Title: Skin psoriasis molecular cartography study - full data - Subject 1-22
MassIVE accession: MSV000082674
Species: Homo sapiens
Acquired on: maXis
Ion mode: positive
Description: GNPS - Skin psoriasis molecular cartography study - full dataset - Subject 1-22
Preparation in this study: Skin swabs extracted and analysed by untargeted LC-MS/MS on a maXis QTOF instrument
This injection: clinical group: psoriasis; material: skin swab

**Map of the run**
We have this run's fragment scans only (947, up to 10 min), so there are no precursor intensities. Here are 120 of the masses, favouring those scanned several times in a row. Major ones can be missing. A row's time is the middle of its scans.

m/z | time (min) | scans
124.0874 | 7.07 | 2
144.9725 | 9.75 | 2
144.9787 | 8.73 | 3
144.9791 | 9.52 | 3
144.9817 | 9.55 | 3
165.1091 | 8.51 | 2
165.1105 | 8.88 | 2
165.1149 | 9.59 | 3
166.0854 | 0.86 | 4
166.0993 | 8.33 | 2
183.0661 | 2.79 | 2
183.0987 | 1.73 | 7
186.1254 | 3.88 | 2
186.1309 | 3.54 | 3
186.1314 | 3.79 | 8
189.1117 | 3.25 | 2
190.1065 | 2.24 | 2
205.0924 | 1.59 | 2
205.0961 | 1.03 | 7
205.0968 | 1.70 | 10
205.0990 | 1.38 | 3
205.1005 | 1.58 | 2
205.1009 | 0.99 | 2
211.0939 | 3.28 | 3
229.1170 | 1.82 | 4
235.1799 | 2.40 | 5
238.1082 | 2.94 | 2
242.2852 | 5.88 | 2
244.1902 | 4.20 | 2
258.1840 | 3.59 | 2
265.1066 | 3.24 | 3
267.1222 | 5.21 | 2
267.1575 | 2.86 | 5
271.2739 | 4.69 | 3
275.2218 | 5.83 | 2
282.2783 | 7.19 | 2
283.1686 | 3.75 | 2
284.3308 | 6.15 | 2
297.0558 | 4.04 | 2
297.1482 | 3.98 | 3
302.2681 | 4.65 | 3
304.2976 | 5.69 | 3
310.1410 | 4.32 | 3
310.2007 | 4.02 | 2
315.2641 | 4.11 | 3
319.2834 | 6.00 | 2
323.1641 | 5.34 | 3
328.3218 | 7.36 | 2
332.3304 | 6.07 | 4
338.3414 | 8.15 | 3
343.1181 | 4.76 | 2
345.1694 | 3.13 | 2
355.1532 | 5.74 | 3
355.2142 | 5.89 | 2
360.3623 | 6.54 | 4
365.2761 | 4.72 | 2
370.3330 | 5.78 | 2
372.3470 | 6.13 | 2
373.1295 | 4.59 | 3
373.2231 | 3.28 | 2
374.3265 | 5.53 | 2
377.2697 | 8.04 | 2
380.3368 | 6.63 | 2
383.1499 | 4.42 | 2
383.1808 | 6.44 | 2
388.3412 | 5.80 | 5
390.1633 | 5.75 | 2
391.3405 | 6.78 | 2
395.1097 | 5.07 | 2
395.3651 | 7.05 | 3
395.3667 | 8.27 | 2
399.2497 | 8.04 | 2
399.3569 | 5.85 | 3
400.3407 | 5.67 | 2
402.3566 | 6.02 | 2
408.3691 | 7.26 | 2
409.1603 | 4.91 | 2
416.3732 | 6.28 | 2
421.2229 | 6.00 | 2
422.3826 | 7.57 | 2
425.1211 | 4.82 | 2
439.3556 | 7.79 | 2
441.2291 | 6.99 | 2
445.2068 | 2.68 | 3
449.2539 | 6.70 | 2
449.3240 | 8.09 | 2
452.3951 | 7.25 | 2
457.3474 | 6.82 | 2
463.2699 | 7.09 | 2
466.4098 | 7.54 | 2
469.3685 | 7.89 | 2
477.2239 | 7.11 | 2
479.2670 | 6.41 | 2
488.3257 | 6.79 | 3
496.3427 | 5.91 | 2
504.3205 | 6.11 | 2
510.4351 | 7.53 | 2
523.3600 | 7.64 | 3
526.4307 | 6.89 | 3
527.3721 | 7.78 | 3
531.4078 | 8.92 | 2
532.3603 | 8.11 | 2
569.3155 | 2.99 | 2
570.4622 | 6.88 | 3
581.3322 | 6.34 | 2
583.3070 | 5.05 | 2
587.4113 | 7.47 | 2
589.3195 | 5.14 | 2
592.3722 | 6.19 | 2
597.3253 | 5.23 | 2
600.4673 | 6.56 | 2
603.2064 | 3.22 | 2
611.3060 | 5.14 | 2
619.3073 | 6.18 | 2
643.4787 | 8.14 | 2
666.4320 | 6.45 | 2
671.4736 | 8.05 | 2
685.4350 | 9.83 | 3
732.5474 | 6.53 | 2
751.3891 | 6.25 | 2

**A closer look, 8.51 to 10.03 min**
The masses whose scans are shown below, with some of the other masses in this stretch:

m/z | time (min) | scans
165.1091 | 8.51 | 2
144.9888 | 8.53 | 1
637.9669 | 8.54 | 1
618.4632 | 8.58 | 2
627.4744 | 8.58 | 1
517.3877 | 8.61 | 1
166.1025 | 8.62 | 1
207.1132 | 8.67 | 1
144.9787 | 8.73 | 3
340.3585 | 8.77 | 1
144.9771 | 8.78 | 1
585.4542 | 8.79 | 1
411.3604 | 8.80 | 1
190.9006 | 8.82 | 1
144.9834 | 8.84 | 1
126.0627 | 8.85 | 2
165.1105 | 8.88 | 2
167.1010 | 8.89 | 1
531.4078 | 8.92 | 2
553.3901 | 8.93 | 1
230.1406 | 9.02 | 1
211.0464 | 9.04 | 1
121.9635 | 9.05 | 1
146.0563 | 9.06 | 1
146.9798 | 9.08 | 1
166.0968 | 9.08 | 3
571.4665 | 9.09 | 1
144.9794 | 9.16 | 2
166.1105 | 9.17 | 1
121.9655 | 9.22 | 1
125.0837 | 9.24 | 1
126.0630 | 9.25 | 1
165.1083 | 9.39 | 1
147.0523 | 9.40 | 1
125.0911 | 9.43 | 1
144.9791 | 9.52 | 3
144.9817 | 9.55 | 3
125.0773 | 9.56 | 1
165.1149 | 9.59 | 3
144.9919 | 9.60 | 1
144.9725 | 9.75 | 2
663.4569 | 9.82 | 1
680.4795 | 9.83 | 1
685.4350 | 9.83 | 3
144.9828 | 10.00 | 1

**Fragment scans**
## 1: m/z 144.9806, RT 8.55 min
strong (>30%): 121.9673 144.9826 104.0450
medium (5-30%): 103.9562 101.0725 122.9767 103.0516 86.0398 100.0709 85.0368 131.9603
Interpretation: Tentative composition C2H7ClO3P+. This scan alone may not settle the call. Much of the strong signal is not assigned to this ion.

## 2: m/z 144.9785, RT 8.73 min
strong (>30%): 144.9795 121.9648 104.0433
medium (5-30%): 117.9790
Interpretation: Reads as inorganic or metal-containing ion. This scan alone may not settle the call.

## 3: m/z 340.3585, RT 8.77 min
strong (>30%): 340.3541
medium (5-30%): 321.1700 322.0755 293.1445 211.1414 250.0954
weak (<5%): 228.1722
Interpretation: Tentative composition C22H46NO+. This scan alone may not settle the call.

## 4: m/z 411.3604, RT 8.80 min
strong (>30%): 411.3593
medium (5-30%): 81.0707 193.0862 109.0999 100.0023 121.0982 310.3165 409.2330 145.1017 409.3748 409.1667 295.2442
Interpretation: Tentative composition C29H47O+. This scan alone may not settle the call.

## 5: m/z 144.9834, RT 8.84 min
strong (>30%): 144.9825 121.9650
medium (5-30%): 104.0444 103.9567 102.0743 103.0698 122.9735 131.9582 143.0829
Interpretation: Tentative composition C5H2N2NaS+. This scan alone may not settle the call. Much of the strong signal is not assigned to this ion.

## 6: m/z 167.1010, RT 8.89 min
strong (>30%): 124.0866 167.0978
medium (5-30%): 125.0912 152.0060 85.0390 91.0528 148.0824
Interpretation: C8H12N3O+; most likely C8H11N3O as [M+H]+. No structure assigned. What was isolated is the M+1 isotope of that ion.

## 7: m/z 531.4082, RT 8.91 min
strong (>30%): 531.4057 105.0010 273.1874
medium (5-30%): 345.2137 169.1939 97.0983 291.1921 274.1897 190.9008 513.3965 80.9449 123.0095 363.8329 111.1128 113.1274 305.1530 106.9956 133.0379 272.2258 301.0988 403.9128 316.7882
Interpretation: Likely CCCCCCCCCCCCOC(=O)CCSCCC(=O)OCCCCCCC(O)CCCCC or a close isomer (C30H58O5S, [M+H]+).

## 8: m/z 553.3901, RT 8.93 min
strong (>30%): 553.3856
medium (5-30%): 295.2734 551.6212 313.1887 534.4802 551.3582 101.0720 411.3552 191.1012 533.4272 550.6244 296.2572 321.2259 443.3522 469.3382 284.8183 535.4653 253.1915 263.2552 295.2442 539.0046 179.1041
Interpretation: Comes out with scan 7, and together they fit one molecule, C30H58O5S, as [M+H]+ there and [M+Na]+ here. Going by this scan only: Tentative composition C33H54NaO5+. This scan alone may not settle the call. Much of the strong signal is not assigned to this ion.

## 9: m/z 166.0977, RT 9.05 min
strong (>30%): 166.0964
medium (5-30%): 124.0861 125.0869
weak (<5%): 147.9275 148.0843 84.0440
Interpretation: Tentative composition C8H12N3O+.

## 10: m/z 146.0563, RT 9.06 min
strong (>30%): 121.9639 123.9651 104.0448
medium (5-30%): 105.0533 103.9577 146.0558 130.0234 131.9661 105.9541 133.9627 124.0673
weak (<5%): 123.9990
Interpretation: Tentative composition C4H8N3O3+. Much of the strong signal is not assigned to this ion.

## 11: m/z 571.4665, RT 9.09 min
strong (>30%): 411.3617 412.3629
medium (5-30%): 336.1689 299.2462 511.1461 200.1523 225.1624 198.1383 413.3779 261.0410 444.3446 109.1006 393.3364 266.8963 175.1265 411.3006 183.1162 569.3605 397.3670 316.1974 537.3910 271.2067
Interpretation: Tentative composition C37H63O4+. This scan alone may not settle the call.
Fragment ions: 413.3779: C29H49O+; 411.3617: C29H47O+; 397.3670: C25H49O3+; 393.3364: C25H45O3+; 271.2067: C19H27O+; 225.1624: C17H21+; 183.1162: C14H15+; 109.1006: C8H13+

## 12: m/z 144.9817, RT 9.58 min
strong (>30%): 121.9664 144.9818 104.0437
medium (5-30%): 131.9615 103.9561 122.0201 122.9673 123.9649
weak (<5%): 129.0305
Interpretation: Tentative composition C5H2N2NaS+. This scan alone may not settle the call. Much of the strong signal is not assigned to this ion.

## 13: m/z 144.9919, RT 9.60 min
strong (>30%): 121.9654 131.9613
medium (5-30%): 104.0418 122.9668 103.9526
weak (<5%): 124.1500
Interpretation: Reads as inorganic or metal-containing ion.

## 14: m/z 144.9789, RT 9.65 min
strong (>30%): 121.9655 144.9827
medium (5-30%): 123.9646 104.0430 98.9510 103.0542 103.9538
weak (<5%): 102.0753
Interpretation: Reads as inorganic or metal-containing ion. This scan alone may not settle the call.

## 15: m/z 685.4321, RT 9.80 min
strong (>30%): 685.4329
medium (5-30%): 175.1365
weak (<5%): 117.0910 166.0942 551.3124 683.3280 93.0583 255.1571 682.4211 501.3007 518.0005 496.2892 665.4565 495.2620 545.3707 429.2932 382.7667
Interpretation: Tentative composition C42H63NaO4P+. Another ion of the same compound would help confirm this.

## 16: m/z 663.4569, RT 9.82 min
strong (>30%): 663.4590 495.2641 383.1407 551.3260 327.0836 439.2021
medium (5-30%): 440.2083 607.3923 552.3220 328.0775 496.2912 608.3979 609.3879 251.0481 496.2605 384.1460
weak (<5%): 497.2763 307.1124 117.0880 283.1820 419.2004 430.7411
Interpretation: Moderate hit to Tris(2,4-di-tert-butylphenyl)phosphate, CC(C)(C)c1ccc(OP(=O)(Oc2ccc(C(C)(C)C)cc2C(C)(C)C)Oc2ccc(C(C)(C)C)cc2C(C)(C)C)c(C(C)(C)C)c1; C42H63O4P as [M+H]+. The formula is firmer than the structure.
Fragment ions: 663.4590: C42H64O4P+ (precursor); 608.3979: C38H57O4P+•; 607.3923: C38H56O4P+ loss of C4H8; 551.3260: C34H48O4P+; 495.2641: C30H40O4P+; 440.2083: C26H33O4P+•; 439.2021: C26H32O4P+; 383.1407: C22H24O4P+

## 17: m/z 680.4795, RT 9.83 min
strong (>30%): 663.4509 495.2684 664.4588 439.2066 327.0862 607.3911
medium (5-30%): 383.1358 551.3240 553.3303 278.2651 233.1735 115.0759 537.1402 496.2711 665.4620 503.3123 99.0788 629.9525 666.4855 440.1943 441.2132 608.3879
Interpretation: Elutes with scan 16, and the two masses fit one molecule, C42H63O4P, as [M+H]+ there and [M+NH4]+ here. [M+NH4]+ of C42H63O4P, probably Tris(2,4-di-tert-butylphenyl)phosphate, CC(C)(C)c1ccc(OP(=O)(Oc2ccc(C(C)(C)C)cc2C(C)(C)C)Oc2ccc(C(C)(C)C)cc2C(C)(C)C)c(C(C)(C)C)c1.
Fragment ions: 664.4588: C42H65O4P+•; 663.4509: C42H64O4P+ loss of NH3; 608.3879: C37H55NO4P+ loss of C5H12; 607.3911: C38H56O4P+ loss of C4H11N; 553.3303: C33H48NO4P+•; 551.3240: C34H48O4P+; 495.2684: C30H40O4P+
Possible structures for C42H63O4P [M+NH4]+ (probability): 0.79 Tris(2,4-di-tert-butylphenyl)phosphate, CC(C)(C)c1ccc(OP(=O)(Oc2ccc(C(C)(C)C)cc2C(C)(C)C)Oc2ccc(C(C)(C)C)cc2C(C)(C)C)c(C(C)(C)C)c1; 0.21 not listed

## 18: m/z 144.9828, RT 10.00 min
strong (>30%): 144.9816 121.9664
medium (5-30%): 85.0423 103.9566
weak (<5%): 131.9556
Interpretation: Likely iron adduct ion: FeC3H7NO2+.

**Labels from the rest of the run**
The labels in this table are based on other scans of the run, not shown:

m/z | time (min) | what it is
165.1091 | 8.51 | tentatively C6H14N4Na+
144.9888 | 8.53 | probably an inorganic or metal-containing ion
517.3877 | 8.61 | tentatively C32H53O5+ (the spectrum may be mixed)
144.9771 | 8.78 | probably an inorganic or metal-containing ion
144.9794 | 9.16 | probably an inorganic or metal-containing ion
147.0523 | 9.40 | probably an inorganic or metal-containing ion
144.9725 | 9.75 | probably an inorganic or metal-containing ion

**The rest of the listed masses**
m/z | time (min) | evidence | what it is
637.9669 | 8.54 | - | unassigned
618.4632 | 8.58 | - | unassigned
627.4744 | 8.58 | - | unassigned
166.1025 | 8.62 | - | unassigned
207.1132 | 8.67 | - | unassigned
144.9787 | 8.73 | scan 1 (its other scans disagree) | tentatively C2H7ClO3P+ (the spectrum may be mixed)
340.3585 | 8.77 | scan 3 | tentatively C22H46NO+
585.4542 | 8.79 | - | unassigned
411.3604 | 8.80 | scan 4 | tentatively C29H47O+
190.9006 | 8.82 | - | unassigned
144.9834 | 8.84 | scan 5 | tentatively C5H2N2NaS+ (the spectrum may be mixed)
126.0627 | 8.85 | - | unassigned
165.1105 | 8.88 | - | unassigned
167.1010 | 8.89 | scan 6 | perhaps an isotope peak of C8H12N3O+
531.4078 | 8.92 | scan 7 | likely CCCCCCCCCCCCOC(=O)CCSCCC(=O)OCCCCCCC(O)CCCCC or an isomer, C30H58O5S [M+H]+, usually a lab contaminant
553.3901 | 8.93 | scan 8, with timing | tentatively C33H54NaO5+ (the spectrum may be mixed), though it may just be [M+Na]+ of the molecule that gives 531.4078 (likely CCCCCCCCCCCCOC(=O)CCSCCC(=O)OCCCCCCC(O)CCCCC or an isomer), usually a lab contaminant
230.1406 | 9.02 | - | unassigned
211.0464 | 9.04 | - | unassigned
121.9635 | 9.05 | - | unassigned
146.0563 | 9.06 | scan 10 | tentatively C4H8N3O3+ (the spectrum may be mixed)
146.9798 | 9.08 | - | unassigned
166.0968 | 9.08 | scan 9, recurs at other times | tentatively C8H12N3O+ (perhaps background, or a peak's tail)
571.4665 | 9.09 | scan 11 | tentatively C37H63O4+
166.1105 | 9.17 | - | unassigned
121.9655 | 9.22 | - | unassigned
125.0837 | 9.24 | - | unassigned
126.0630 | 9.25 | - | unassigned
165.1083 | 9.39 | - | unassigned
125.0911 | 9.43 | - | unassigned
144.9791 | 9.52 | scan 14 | probably an inorganic or metal-containing ion
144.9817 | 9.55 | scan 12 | tentatively C5H2N2NaS+ (the spectrum may be mixed)
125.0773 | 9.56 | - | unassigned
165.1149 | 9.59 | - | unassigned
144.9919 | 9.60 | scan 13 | probably an inorganic or metal-containing ion
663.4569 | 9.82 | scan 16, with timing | probably [M+H]+ of the molecule that gives 680.4795 (likely Tris(2,4-di-tert-butylphenyl)phosphate), usually a lab contaminant
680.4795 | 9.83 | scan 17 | likely Tris(2,4-di-tert-butylphenyl)phosphate, C42H63O4P [M+NH4]+, usually a lab contaminant
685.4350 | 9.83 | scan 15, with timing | probably [M+Na]+ of the molecule that gives 680.4795 (likely Tris(2,4-di-tert-butylphenyl)phosphate), usually a lab contaminant
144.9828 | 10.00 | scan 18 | probably an iron adduct ion

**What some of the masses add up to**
- At 9.83 min, 3 masses probably come from one molecule, likely Tris(2,4-di-tert-butylphenyl)phosphate (C42H63O4P), usually a lab contaminant: 680.4795 [M+NH4]+, 663.4569 [M+H]+ and 685.4350 [M+Na]+.